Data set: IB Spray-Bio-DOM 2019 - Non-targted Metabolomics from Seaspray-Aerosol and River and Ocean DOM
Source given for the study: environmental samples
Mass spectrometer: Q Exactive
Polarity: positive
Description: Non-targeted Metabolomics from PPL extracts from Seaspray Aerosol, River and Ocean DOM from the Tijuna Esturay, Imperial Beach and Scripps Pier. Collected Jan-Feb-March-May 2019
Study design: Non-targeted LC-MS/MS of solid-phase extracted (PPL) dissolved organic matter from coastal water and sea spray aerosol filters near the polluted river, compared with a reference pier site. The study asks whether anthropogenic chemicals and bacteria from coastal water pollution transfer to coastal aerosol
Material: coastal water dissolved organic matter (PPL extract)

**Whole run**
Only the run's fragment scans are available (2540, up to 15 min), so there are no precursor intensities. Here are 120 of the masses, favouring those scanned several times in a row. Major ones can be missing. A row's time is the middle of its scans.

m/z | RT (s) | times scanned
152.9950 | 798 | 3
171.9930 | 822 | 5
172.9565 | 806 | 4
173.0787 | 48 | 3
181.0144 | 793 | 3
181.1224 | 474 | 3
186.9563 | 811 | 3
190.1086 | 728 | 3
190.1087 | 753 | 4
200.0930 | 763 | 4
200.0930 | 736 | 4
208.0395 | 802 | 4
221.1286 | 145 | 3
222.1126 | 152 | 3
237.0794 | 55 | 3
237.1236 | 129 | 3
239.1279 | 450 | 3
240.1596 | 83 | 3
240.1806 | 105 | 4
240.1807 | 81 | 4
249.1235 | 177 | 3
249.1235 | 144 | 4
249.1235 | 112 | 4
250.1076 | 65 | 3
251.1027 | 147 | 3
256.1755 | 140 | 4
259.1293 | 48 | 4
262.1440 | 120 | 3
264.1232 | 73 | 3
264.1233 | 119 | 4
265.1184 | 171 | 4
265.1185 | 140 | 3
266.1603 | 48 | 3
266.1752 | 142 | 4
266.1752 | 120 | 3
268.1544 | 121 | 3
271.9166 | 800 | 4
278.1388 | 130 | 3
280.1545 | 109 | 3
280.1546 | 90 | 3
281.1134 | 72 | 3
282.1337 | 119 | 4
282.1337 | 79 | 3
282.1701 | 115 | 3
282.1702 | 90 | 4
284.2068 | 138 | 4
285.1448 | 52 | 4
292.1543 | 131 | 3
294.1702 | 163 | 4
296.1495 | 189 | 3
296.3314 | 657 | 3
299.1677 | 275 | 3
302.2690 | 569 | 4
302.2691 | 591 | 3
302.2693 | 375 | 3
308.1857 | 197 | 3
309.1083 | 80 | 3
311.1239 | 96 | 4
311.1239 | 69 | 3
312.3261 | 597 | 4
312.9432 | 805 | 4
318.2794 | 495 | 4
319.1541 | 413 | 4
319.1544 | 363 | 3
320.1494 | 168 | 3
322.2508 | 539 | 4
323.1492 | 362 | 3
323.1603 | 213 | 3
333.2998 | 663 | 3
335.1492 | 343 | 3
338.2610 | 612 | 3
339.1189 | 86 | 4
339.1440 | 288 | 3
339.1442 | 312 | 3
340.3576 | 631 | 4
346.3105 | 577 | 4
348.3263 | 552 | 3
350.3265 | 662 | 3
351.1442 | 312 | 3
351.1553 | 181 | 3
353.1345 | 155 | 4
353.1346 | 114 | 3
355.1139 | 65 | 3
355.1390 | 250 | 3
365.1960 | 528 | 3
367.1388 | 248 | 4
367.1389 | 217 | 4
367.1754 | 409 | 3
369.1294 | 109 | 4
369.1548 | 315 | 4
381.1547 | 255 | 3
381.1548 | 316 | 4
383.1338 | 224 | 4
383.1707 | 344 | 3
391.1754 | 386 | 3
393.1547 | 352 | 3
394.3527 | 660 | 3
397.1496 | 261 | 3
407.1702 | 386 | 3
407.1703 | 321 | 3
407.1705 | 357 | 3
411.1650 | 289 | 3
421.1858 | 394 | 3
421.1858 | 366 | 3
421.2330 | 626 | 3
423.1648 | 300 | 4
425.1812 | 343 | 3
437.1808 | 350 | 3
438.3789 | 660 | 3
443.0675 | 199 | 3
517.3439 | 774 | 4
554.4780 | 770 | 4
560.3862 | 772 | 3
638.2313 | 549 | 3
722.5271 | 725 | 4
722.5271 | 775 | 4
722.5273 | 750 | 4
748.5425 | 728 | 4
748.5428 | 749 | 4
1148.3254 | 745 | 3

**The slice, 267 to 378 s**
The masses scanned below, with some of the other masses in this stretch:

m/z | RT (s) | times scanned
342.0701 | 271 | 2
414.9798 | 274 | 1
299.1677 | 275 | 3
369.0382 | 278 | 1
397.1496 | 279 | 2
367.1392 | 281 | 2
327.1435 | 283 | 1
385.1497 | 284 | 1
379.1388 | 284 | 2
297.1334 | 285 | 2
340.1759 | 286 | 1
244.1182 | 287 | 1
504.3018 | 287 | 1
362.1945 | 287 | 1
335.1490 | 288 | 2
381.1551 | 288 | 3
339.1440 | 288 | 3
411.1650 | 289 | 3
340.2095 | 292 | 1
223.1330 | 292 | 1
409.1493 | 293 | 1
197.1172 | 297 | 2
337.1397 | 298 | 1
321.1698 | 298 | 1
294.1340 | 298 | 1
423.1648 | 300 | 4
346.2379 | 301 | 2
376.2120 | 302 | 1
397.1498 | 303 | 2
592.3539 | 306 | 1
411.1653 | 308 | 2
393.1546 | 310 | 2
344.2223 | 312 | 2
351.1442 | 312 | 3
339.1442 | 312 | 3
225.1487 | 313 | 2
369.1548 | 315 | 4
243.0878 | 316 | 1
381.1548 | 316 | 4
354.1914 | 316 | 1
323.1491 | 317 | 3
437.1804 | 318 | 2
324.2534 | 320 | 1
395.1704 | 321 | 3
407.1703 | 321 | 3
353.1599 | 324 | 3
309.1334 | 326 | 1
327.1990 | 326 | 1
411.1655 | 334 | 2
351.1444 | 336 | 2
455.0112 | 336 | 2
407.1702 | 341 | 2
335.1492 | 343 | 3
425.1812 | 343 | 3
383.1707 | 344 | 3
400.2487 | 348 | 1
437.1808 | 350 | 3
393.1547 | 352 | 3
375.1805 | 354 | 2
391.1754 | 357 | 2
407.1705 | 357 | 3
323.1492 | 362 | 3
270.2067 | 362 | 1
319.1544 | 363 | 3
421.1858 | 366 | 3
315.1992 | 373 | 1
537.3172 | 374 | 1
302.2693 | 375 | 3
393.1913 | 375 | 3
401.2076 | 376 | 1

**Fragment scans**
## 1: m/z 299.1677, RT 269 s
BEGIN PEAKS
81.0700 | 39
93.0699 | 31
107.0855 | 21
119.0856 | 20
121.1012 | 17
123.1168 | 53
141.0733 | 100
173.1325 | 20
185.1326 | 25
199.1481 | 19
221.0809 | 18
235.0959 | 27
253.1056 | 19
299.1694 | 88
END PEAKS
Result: Ion formula probably C16H27O3S+. This scan alone may not settle the call. (p = 0.74).
Peak formulas, by exact mass: 81.0700 = C6H9+; 93.0699 = C7H9+; 107.0855 = C8H11+ loss of C8H16O3S; 119.0856 = C9H11+ loss of C7H16O3S; 121.1012 = C9H13+ loss of C7H14O3S; 123.1168 = C9H15+ loss of C7H12O3S; 141.0733 = C8H13S+ loss of C8H14O3; 173.1325 = C13H17+; 185.1326 = C14H17+; 199.1481 = C15H19+; 299.1694 = precursor

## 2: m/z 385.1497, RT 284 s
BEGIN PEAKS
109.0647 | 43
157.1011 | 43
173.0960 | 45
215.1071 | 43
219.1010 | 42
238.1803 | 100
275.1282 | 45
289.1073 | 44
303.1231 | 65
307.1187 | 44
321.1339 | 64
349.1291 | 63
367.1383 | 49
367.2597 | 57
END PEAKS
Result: Likely formula C18H24O9 ([M+H]+, ion C18H25O9+). (p = 0.81).
Peak formulas, by exact mass: 109.0647 = C7H9O+; 157.1011 = C12H13+; 173.0960 = C12H13O+; 215.1071 = C14H15O2+ loss of C4H10O7; 219.1010 = C13H15O3+ loss of C5H10O6; 275.1282 = C16H19O4+ loss of C2H6O5; 289.1073 = C16H17O5+; 303.1231 = C17H19O5+; 307.1187 = C16H19O6+ loss of C2H6O3; 321.1339 = C17H21O6+ loss of CH2O2 + H2O; 349.1291 = C18H21O7+ loss of 2 H2O; 367.1383 = C18H23O8+ loss of H2O

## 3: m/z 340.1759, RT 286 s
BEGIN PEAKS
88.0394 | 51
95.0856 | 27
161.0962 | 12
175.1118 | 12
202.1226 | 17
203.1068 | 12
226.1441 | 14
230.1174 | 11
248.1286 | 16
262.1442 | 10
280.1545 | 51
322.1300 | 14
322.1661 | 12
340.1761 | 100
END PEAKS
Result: Composition C17H26NO6+; not identified further. (p = 1.00). Likely class: Carboxylic acids and derivatives.
Peak formulas, by exact mass: 88.0394 = C3H6NO2+; 95.0856 = C7H11+; 161.0962 = C11H13O+ loss of C6H13NO5; 175.1118 = C12H15O+ loss of C5H11NO5; 202.1226 = C13H16NO+ loss of C4H10O5; 203.1068 = C13H15O2+ loss of C4H11NO4; 226.1441 = C12H20NO3+ loss of C5H6O3; 230.1174 = C14H16NO2+; 248.1286 = C14H18NO3+ loss of C3H8O3; 262.1442 = C15H20NO3+ loss of C2H6O3; 280.1545 = C15H22NO4+ loss of C2H4O2; 322.1661 = C17H24NO5+ loss of H2O; 340.1761 = precursor

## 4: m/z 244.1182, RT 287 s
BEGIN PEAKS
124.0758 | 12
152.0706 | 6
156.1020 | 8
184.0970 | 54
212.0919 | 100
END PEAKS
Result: Composition C11H18NO5+; not identified further. (p = 1.00). Likely class: Carboxylic acids and derivatives.
Peak formulas, by exact mass: 124.0758 = C7H10NO+ loss of C4H8O4; 152.0706 = C8H10NO2+ loss of C3H8O3; 156.1020 = C8H14NO2+ loss of C3H4O3; 184.0970 = C9H14NO3+ loss of C2H4O2; 212.0919 = C10H14NO4+ loss of CH4O

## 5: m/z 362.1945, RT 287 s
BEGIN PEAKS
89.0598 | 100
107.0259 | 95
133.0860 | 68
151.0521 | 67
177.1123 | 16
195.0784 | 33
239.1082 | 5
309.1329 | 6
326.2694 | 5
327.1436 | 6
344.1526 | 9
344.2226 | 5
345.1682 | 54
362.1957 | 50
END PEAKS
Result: Likely formula C14H29ClO7 ([M+NH4]+, ion C14H33ClNO7+). (p = 0.90).
Peak formulas, by exact mass: 89.0598 = C4H9O2+; 107.0259 = C4H8ClO+; 133.0860 = C6H13O3+; 151.0521 = C6H12ClO2+; 177.1123 = C8H17O4+; 195.0784 = C8H16ClO3+; 345.1682 = C14H30ClO7+ loss of NH3; 362.1957 = precursor
Possible structures for C14H29ClO7 [M+NH4]+ (probability): OCCOCCOCCOCCOCCOCCOCCCl 0.43; none of these 0.57

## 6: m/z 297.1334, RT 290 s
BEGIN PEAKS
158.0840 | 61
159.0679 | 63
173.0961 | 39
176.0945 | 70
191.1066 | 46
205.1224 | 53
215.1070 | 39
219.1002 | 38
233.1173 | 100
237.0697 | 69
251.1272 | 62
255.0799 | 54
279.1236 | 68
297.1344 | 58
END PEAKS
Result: Likely formula C15H20O6 ([M+H]+, ion C15H21O6+). (p = 0.95).
Peak formulas, by exact mass: 173.0961 = C12H13O+ loss of C3H8O5; 191.1066 = C12H15O2+ loss of C3H6O4; 205.1224 = C13H17O2+ loss of C2H4O4; 215.1070 = C14H15O2+; 233.1173 = C14H17O3+ loss of CH2O2 + H2O; 251.1272 = C14H19O4+ loss of CH2O2; 279.1236 = C15H19O5+ loss of H2O; 297.1344 = precursor

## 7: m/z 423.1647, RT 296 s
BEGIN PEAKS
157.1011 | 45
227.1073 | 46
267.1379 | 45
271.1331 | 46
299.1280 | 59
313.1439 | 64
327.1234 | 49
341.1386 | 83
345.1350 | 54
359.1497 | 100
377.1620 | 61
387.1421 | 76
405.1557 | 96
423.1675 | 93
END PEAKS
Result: Likely formula C21H26O9 ([M+H]+, ion C21H27O9+). (p = 0.93). Likely class: Prenol lipids.
Peak formulas, by exact mass: 157.1011 = C12H13+; 227.1073 = C15H15O2+ loss of C6H12O7; 267.1379 = C18H19O2+ loss of C3H8O7; 271.1331 = C17H19O3+ loss of C4H8O6; 299.1280 = C18H19O4+ loss of C3H8O5; 313.1439 = C19H21O4+ loss of C2H6O5; 327.1234 = C19H19O5+; 341.1386 = C20H21O5+; 359.1497 = C20H23O6+ loss of CH2O2 + H2O; 405.1557 = C21H25O8+ loss of H2O; 423.1675 = precursor

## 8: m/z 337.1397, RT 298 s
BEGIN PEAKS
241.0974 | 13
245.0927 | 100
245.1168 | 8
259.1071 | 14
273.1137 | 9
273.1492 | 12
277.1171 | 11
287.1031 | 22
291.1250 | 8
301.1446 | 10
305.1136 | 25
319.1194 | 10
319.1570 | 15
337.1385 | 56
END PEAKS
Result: Composition C16H21N2O6+; not identified further. (p = 0.94).
Peak formulas, by exact mass: 241.0974 = C14H13N2O2+; 245.0927 = C13H13N2O3+ loss of C3H8O3; 245.1168 = C15H17O3+ loss of CH4N2O3; 259.1071 = C14H15N2O3+ loss of C2H6O3; 287.1031 = C15H15N2O4+; 305.1136 = C15H17N2O5+ loss of CH4O; 337.1385 = precursor

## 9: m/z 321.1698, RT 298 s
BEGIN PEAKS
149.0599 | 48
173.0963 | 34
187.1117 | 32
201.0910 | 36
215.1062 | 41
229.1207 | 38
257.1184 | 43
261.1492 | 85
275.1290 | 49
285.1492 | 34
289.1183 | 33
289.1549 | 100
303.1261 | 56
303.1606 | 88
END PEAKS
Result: Composition C18H25O5+; not identified further. (p = 1.00).
Peak formulas, by exact mass: 149.0599 = C9H9O2+ loss of C9H16O3; 173.0963 = C12H13O+ loss of C6H12O4; 187.1117 = C13H15O+ loss of C5H10O4; 201.0910 = C13H13O2+ loss of C5H12O3; 215.1062 = C14H15O2+ loss of C4H10O3; 257.1184 = C16H17O3+; 261.1492 = C16H21O3+ loss of C2H4O2; 285.1492 = C18H21O3+ loss of 2 H2O

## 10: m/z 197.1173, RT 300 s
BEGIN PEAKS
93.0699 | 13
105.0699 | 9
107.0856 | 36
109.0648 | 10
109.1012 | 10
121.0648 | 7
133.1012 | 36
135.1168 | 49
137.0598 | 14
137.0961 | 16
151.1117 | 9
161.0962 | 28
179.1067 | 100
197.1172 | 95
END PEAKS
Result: Level 2: Loliolide | C11H16O3 | [M+H]+ | CC1(C)CC(O)CC2(C)OC(=O)C=C12 Isomers are not excluded. (Organoheterocyclic compounds / Benzofurans).
Peak formulas, by exact mass: 93.0699 = C7H9+ loss of C4H8O3; 105.0699 = C8H9+ loss of C3H8O3; 107.0856 = C8H11+ loss of C3H6O3; 109.0648 = C7H9O+ loss of C4H8O2; 109.1012 = C8H13+ loss of C3H4O3; 121.0648 = C8H9O+ loss of C3H8O2; 133.1012 = C10H13+ loss of CH2O2 + H2O; 135.1168 = C10H15+ loss of CH2O3; 137.0598 = C8H9O2+ loss of C3H8O; 137.0961 = C9H13O+ loss of C2H4O2; 151.1117 = C10H15O+ loss of CH2O2; 161.0962 = C11H13O+ loss of 2 H2O; 179.1067 = C11H15O2+ loss of H2O; 197.1172 = precursor

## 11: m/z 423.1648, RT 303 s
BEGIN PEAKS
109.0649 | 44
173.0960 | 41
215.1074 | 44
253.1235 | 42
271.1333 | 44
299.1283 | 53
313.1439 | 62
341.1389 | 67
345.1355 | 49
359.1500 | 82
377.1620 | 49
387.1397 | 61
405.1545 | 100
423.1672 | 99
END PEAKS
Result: Likely formula C21H26O9 ([M+H]+, ion C21H27O9+). (p = 0.92).
Peak formulas, by exact mass: 109.0649 = C7H9O+; 173.0960 = C12H13O+; 215.1074 = C14H15O2+; 271.1333 = C17H19O3+ loss of C4H8O6; 299.1283 = C18H19O4+ loss of C3H8O5; 313.1439 = C19H21O4+ loss of C2H6O5; 341.1389 = C20H21O5+; 359.1500 = C20H23O6+ loss of CH2O2 + H2O; 405.1545 = C21H25O8+ loss of H2O; 423.1672 = precursor

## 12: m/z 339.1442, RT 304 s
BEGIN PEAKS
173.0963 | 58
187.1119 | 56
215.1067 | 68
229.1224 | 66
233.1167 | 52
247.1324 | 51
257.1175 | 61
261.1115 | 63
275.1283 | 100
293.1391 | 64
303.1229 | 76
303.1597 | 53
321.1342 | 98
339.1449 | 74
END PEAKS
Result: Likely formula C17H22O7 ([M+H]+, ion C17H23O7+). (p = 0.92).
Peak formulas, by exact mass: 173.0963 = C12H13O+ loss of C5H10O6; 187.1119 = C13H15O+ loss of C4H8O6; 215.1067 = C14H15O2+ loss of C3H8O5; 229.1224 = C15H17O2+ loss of C2H6O5; 233.1167 = C14H17O3+ loss of C3H6O4; 247.1324 = C15H19O3+ loss of C2H4O4; 257.1175 = C16H17O3+; 261.1115 = C15H17O4+ loss of C2H6O3; 275.1283 = C16H19O4+ loss of CH2O2 + H2O; 293.1391 = C16H21O5+ loss of CH2O2; 303.1229 = C17H19O5+ loss of 2 H2O; 321.1342 = C17H21O6+ loss of H2O; 339.1449 = precursor

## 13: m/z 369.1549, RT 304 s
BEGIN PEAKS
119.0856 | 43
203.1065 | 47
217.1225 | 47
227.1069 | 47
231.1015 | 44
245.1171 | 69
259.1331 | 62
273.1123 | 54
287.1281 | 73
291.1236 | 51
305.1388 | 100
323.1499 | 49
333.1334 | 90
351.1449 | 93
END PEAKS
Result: Likely formula C18H24O8 ([M+H]+, ion C18H25O8+). (p = 0.95).
Peak formulas, by exact mass: 119.0856 = C9H11+; 203.1065 = C13H15O2+ loss of C5H10O6; 217.1225 = C14H17O2+ loss of C4H8O6; 227.1069 = C15H15O2+; 231.1015 = C14H15O3+ loss of C4H10O5; 245.1171 = C15H17O3+ loss of C3H8O5; 259.1331 = C16H19O3+ loss of C2H6O5; 273.1123 = C16H17O4+; 287.1281 = C17H19O4+; 291.1236 = C16H19O5+ loss of C2H6O3; 305.1388 = C17H21O5+ loss of CH2O2 + H2O; 323.1499 = C17H23O6+ loss of CH2O2; 333.1334 = C18H21O6+ loss of 2 H2O; 351.1449 = C18H23O7+ loss of H2O

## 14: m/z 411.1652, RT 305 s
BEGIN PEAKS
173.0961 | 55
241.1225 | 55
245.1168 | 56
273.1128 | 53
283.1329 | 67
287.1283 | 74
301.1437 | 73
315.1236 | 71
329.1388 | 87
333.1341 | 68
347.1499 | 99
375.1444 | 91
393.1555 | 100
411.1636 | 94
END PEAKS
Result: Likely formula C20H26O9 ([M+H]+, ion C20H27O9+). (p = 0.92).
Peak formulas, by exact mass: 173.0961 = C12H13O+; 241.1225 = C16H17O2+ loss of C4H10O7; 245.1168 = C15H17O3+ loss of C5H10O6; 273.1128 = C16H17O4+ loss of C4H10O5; 283.1329 = C18H19O3+; 287.1283 = C17H19O4+ loss of C3H8O5; 301.1437 = C18H21O4+ loss of C2H6O5; 315.1236 = C18H19O5+; 329.1388 = C19H21O5+; 333.1341 = C18H21O6+ loss of C2H6O3; 347.1499 = C19H23O6+ loss of CH2O2 + H2O; 375.1444 = C20H23O7+ loss of 2 H2O; 393.1555 = C20H25O8+ loss of H2O; 411.1636 = precursor

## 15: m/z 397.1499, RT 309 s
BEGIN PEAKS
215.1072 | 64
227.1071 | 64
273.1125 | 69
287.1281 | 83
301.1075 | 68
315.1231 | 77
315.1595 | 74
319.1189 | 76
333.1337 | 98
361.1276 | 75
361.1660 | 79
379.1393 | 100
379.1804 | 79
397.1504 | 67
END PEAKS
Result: Likely formula C19H24O9 ([M+H]+, ion C19H25O9+). (p = 0.94).
Peak formulas, by exact mass: 215.1072 = C14H15O2+ loss of C5H10O7; 227.1071 = C15H15O2+ loss of C4H10O7; 273.1125 = C16H17O4+ loss of C3H8O5; 287.1281 = C17H19O4+ loss of C2H6O5; 301.1075 = C17H17O5+; 315.1231 = C18H19O5+; 333.1337 = C18H21O6+ loss of CH2O2 + H2O; 361.1276 = C19H21O7+ loss of 2 H2O; 379.1393 = C19H23O8+ loss of H2O; 397.1504 = precursor

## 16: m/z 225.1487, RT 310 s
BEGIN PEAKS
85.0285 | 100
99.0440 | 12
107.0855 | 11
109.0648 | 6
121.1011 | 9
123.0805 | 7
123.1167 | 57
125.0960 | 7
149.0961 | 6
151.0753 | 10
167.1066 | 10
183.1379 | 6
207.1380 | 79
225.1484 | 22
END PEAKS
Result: Likely formula C13H20O3 ([M+H]+, ion C13H21O3+). (p = 0.96).
Peak formulas, by exact mass: 85.0285 = C4H5O2+ loss of C9H16O; 99.0440 = C5H7O2+ loss of C8H14O; 107.0855 = C8H11+ loss of C5H10O3; 109.0648 = C7H9O+ loss of C6H12O2; 121.1011 = C9H13+ loss of C4H8O3; 123.0805 = C8H11O+ loss of C5H10O2; 123.1167 = C9H15+ loss of C4H6O3; 125.0960 = C8H13O+ loss of C5H8O2; 149.0961 = C10H13O+ loss of C3H8O2; 151.0753 = C9H11O2+ loss of C4H10O; 167.1066 = C10H15O2+ loss of C3H6O; 183.1379 = C11H19O2+ loss of C2H2O; 207.1380 = C13H19O2+ loss of H2O; 225.1484 = precursor

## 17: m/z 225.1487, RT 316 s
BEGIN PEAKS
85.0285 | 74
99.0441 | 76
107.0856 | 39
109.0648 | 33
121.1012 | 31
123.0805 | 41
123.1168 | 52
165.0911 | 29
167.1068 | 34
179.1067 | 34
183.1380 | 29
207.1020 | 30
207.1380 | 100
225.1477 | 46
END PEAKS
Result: Composition C13H21O3+; not identified further. (p = 1.00).
Peak formulas, by exact mass: 85.0285 = C4H5O2+ loss of C9H16O; 99.0441 = C5H7O2+ loss of C8H14O; 107.0856 = C8H11+ loss of C5H10O3; 109.0648 = C7H9O+ loss of C6H12O2; 121.1012 = C9H13+ loss of C4H8O3; 123.0805 = C8H11O+ loss of C5H10O2; 123.1168 = C9H15+ loss of C4H6O3; 165.0911 = C10H13O2+ loss of C3H8O; 167.1068 = C10H15O2+ loss of C3H6O; 179.1067 = C11H15O2+ loss of C2H6O; 183.1380 = C11H19O2+ loss of C2H2O; 207.1380 = C13H19O2+ loss of H2O; 225.1477 = precursor

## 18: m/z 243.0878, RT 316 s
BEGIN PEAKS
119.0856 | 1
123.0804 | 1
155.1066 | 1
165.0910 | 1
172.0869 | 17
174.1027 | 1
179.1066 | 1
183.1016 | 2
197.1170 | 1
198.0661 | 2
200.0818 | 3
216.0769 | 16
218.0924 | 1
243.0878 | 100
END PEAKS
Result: Best structure, with high confidence: lumichrome, Cc1cc2nc3[nH]c(=O)[nH]c(=O)c3nc2cc1C (C12H10N4O2, [M+H]+). (p = 0.91). Likely class: Pteridines and derivatives.
Peak formulas, by exact mass: 119.0856 = C9H11+ loss of C3N4O2; 172.0869 = C10H10N3+ loss of C2HNO2; 198.0661 = C11H8N3O+ loss of CH3NO; 200.0818 = C11H10N3O+ loss of HNCO; 216.0769 = C11H10N3O2+ loss of HCN; 243.0878 = precursor
Possible structures for C12H10N4O2 [M+H]+ (probability): lumichrome, Cc1cc2nc3[nH]c(=O)[nH]c(=O)c3nc2cc1C 0.91; none of these 0.09

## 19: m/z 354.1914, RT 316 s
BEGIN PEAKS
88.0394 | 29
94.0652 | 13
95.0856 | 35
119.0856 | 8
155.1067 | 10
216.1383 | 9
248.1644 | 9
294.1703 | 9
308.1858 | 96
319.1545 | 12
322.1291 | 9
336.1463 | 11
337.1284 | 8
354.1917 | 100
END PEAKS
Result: Likely formula C18H27NO6 ([M+H]+, ion C18H28NO6+). (p = 0.88).
Peak formulas, by exact mass: 88.0394 = C3H6NO2+; 94.0652 = C6H8N+; 95.0856 = C7H11+; 119.0856 = C9H11+; 155.1067 = C9H15O2+ loss of C9H13NO4; 216.1383 = C14H18NO+ loss of C4H10O5; 248.1644 = C15H22NO2+ loss of C3H6O4; 294.1703 = C16H24NO4+ loss of C2H4O2; 308.1858 = C17H26NO4+ loss of CH2O2; 319.1545 = C18H23O5+ loss of H2O + NH3; 354.1917 = precursor

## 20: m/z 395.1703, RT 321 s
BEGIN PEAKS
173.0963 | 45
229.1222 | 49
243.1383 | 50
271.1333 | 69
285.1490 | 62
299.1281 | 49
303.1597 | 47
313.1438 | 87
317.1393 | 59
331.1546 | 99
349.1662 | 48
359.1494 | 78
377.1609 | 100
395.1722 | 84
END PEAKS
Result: Likely formula C20H26O8 ([M+H]+, ion C20H27O8+). (p = 0.96). Likely class: Prenol lipids.
Peak formulas, by exact mass: 173.0963 = C12H13O+; 229.1222 = C15H17O2+ loss of C5H10O6; 243.1383 = C16H19O2+ loss of C4H8O6; 271.1333 = C17H19O3+ loss of C3H8O5; 285.1490 = C18H21O3+ loss of C2H6O5; 299.1281 = C18H19O4+; 303.1597 = C18H23O4+ loss of C2H4O4; 313.1438 = C19H21O4+; 317.1393 = C18H21O5+ loss of C2H6O3; 331.1546 = C19H23O5+ loss of CH2O2 + H2O; 359.1494 = C20H23O6+ loss of 2 H2O; 377.1609 = C20H25O7+ loss of H2O; 395.1722 = precursor

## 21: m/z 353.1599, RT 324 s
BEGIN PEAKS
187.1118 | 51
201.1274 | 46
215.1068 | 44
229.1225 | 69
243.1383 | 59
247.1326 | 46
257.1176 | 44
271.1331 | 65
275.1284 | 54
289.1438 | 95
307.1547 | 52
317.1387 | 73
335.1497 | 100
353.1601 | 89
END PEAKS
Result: Likely formula C18H24O7 ([M+H]+, ion C18H25O7+). (p = 0.95).
Peak formulas, by exact mass: 187.1118 = C13H15O+ loss of C5H10O6; 201.1274 = C14H17O+ loss of C4H8O6; 215.1068 = C14H15O2+ loss of C4H10O5; 229.1225 = C15H17O2+ loss of C3H8O5; 243.1383 = C16H19O2+ loss of C2H6O5; 247.1326 = C15H19O3+ loss of C3H6O4; 257.1176 = C16H17O3+; 271.1331 = C17H19O3+; 275.1284 = C16H19O4+ loss of C2H6O3; 289.1438 = C17H21O4+ loss of CH2O2 + H2O; 307.1547 = C17H23O5+ loss of CH2O2; 317.1387 = C18H21O5+ loss of 2 H2O; 335.1497 = C18H23O6+ loss of H2O; 353.1601 = precursor

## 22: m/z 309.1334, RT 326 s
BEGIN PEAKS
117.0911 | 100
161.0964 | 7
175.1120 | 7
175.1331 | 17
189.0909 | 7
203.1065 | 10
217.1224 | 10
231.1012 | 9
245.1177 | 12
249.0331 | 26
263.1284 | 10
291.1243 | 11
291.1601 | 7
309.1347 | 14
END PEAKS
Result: Likely formula C16H20O6 ([M+H]+, ion C16H21O6+). (p = 0.90).
Peak formulas, by exact mass: 117.0911 = C6H13O2+ loss of C10H8O4; 161.0964 = C11H13O+ loss of C5H8O5; 175.1120 = C12H15O+ loss of C4H6O5; 189.0909 = C12H13O2+ loss of C4H8O4; 203.1065 = C13H15O2+ loss of C3H6O4; 217.1224 = C14H17O2+ loss of C2H4O4; 231.1012 = C14H15O3+ loss of C2H6O3; 245.1177 = C15H17O3+ loss of CH2O2 + H2O; 263.1284 = C15H19O4+ loss of CH2O2; 309.1347 = precursor

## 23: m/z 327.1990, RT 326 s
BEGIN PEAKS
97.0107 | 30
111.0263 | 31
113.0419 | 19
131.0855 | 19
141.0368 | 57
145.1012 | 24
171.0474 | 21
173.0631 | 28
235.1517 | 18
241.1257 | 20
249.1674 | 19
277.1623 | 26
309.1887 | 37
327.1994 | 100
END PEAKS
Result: Composition C18H31O3S+; not identified further. (p = 0.95).
Peak formulas, by exact mass: 97.0107 = C5H5S+; 111.0263 = C6H7S+; 113.0419 = C6H9S+; 131.0855 = C10H11+; 141.0368 = C7H9OS+ loss of C11H22O2; 145.1012 = C11H13+; 171.0474 = C8H11O2S+ loss of C10H20O; 173.0631 = C8H13O2S+ loss of C10H18O; 235.1517 = C15H23S+ loss of C3H8O3; 241.1257 = C13H21O2S+ loss of C5H10O; 249.1674 = C16H25S+ loss of C2H6O3; 277.1623 = C17H25OS+; 309.1887 = C18H29O2S+ loss of H2O; 327.1994 = precursor

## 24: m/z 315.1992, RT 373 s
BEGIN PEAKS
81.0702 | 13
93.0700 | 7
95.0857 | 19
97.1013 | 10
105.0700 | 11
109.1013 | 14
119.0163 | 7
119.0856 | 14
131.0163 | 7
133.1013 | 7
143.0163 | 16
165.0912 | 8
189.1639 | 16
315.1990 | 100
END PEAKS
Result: Fragments with one fitting formula: 109.1013 C8H13+, 105.0700 C8H9+, 97.1013 C7H13+, 95.0857 C7H11+, 93.0700 C7H9+, 81.0702 C6H9+. Tentative formulas, best first: C17H31O3S+ 0.37. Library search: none.

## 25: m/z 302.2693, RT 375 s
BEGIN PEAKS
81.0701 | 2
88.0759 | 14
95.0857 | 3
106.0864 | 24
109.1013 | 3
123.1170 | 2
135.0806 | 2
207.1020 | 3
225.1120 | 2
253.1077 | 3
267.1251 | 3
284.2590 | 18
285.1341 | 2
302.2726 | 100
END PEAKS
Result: Neutral losses: H2O to 284.2590. Tentative formulas, best first: C17H36NO3+ 0.95. If right, neutral C17H35NO3, [M+H]+. Under C17H36NO3+: assigned product ions: 284.2590 C17H34NO2+, 135.0806 C9H11O+, 123.1170 C9H15+, 109.1013 C8H13+, 106.0864 C4H12NO2+, 95.0857 C7H11+, 88.0759 C4H10NO+, 81.0701 C6H9+. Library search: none.

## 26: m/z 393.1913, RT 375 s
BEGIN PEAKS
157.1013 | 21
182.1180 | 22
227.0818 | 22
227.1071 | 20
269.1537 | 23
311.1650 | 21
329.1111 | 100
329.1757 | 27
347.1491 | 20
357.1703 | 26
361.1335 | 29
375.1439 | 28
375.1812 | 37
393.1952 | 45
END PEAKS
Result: Likely formula C21H28O7 ([M+H]+, ion C21H29O7+). (p = 0.88).
Peak formulas, by exact mass: 157.1013 = C12H13+; 227.1071 = C15H15O2+ loss of C6H14O5; 269.1537 = C18H21O2+ loss of C3H8O5; 311.1650 = C20H23O3+; 329.1757 = C20H25O4+ loss of CH2O2 + H2O; 347.1491 = C19H23O6+ loss of C2H6O; 357.1703 = C21H25O5+ loss of 2 H2O; 375.1812 = C21H27O6+ loss of H2O; 393.1952 = precursor

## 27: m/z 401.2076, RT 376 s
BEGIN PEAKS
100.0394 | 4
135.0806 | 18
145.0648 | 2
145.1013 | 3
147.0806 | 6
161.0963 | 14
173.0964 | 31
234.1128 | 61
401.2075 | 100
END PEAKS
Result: Likely formula C22H28N2O5 ([M+H]+, ion C22H29N2O5+). (p = 0.88).
Peak formulas, by exact mass: 100.0394 = C4H6NO2+; 135.0806 = C9H11O+; 145.1013 = C11H13+; 147.0806 = C10H11O+; 161.0963 = C11H13O+; 173.0964 = C12H13O+; 234.1128 = C13H16NO3+ loss of C9H13NO2; 401.2075 = precursor
Possible structures for C22H28N2O5 [M+H]+ (probability): CC(Cc1ccc(OCC2CNC(=O)O2)cc1)NCC(O)COc1ccccc1 (in silico) 0.20; none of these 0.80

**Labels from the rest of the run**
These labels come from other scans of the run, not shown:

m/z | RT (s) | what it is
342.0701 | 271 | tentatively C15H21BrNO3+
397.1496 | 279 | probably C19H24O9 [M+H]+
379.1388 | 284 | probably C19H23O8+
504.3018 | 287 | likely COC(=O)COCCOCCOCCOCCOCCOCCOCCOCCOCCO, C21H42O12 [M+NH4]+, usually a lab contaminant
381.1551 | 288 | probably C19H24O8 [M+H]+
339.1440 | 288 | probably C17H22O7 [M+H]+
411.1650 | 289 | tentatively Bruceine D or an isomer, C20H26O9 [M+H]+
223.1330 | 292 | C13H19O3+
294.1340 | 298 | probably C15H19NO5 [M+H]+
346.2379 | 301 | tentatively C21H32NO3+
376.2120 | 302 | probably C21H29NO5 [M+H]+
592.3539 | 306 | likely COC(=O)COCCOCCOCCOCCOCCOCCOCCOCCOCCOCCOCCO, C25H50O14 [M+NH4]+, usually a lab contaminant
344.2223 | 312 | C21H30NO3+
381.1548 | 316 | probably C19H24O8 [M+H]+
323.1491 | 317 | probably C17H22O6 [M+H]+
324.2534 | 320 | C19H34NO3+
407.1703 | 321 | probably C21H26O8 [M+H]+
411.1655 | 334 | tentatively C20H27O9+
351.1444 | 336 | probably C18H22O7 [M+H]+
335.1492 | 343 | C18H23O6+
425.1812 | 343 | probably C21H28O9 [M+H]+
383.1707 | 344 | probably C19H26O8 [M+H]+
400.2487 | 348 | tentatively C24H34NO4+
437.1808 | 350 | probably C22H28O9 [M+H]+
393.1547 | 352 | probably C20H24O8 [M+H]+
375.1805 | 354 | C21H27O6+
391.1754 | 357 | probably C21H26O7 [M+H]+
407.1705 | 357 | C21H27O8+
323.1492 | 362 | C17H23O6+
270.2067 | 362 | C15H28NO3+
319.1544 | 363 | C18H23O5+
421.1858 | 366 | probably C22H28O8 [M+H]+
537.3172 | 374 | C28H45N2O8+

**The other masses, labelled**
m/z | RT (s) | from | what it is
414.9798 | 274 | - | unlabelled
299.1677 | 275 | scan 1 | tentatively C16H27O3S+
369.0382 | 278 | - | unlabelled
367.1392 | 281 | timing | probably [M+H-H2O]+ of the molecule that gives 385.1497 (C18H24O9)
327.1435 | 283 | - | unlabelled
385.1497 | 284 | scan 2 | probably C18H24O9 [M+H]+
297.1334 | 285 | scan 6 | probably C15H20O6 [M+H]+
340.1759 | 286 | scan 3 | C17H26NO6+
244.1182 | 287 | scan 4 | C11H18NO5+
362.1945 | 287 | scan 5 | probably C14H29ClO7 [M+NH4]+
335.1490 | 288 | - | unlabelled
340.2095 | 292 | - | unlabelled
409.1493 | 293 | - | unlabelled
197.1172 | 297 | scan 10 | putatively Loliolide, C11H16O3 [M+H]+
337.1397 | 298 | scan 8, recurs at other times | C16H21N2O6+ (perhaps background, or a peak's tail)
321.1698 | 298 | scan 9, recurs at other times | C18H25O5+ (perhaps background, or a peak's tail)
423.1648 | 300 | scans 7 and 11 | probably C21H26O9 [M+H]+
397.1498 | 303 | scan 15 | probably C19H24O9 [M+H]+
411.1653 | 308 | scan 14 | probably C20H26O9 [M+H]+
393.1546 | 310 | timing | probably [M+H-H2O]+ of the molecule that gives 411.1653 (C20H26O9)
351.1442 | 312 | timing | probably [M+H-H2O]+ of the molecule that gives 369.1548 (C18H24O8)
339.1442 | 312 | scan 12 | probably C17H22O7 [M+H]+
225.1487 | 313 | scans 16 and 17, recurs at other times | probably C13H20O3 [M+H]+ (perhaps background, or a peak's tail)
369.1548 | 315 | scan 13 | probably C18H24O8 [M+H]+
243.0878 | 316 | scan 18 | lumichrome, C12H10N4O2 [M+H]+
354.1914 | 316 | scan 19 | probably C18H27NO6 [M+H]+
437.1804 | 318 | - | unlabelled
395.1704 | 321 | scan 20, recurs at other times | probably C20H26O8 [M+H]+ (perhaps background, or a peak's tail)
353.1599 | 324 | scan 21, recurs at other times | probably C18H24O7 [M+H]+ (perhaps background, or a peak's tail)
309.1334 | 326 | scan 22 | probably C16H20O6 [M+H]+
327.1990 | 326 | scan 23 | C18H31O3S+
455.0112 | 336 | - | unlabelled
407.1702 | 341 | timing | probably [M+H-H2O]+ of the molecule that gives 425.1812 (C21H28O9)
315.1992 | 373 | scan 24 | unlabelled
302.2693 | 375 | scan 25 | unlabelled
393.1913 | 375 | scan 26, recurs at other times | probably C21H28O7 [M+H]+ (perhaps background, or a peak's tail)
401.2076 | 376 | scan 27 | probably C22H28N2O5 [M+H]+

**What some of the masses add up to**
- At 284 s, 2 masses probably come from one molecule, C18H24O9: 385.1497 [M+H]+ and 367.1392 [M+H-H2O]+.
- At 308 s, 2 masses probably come from one molecule, C20H26O9: 411.1653 [M+H]+ and 393.1546 [M+H-H2O]+.
- At 315 s, 2 masses probably come from one molecule, C18H24O8: 369.1548 [M+H]+ and 351.1442 [M+H-H2O]+.
- At 343 s, 2 masses probably come from one molecule, C21H28O9: 425.1812 [M+H]+ and 407.1702 [M+H-H2O]+.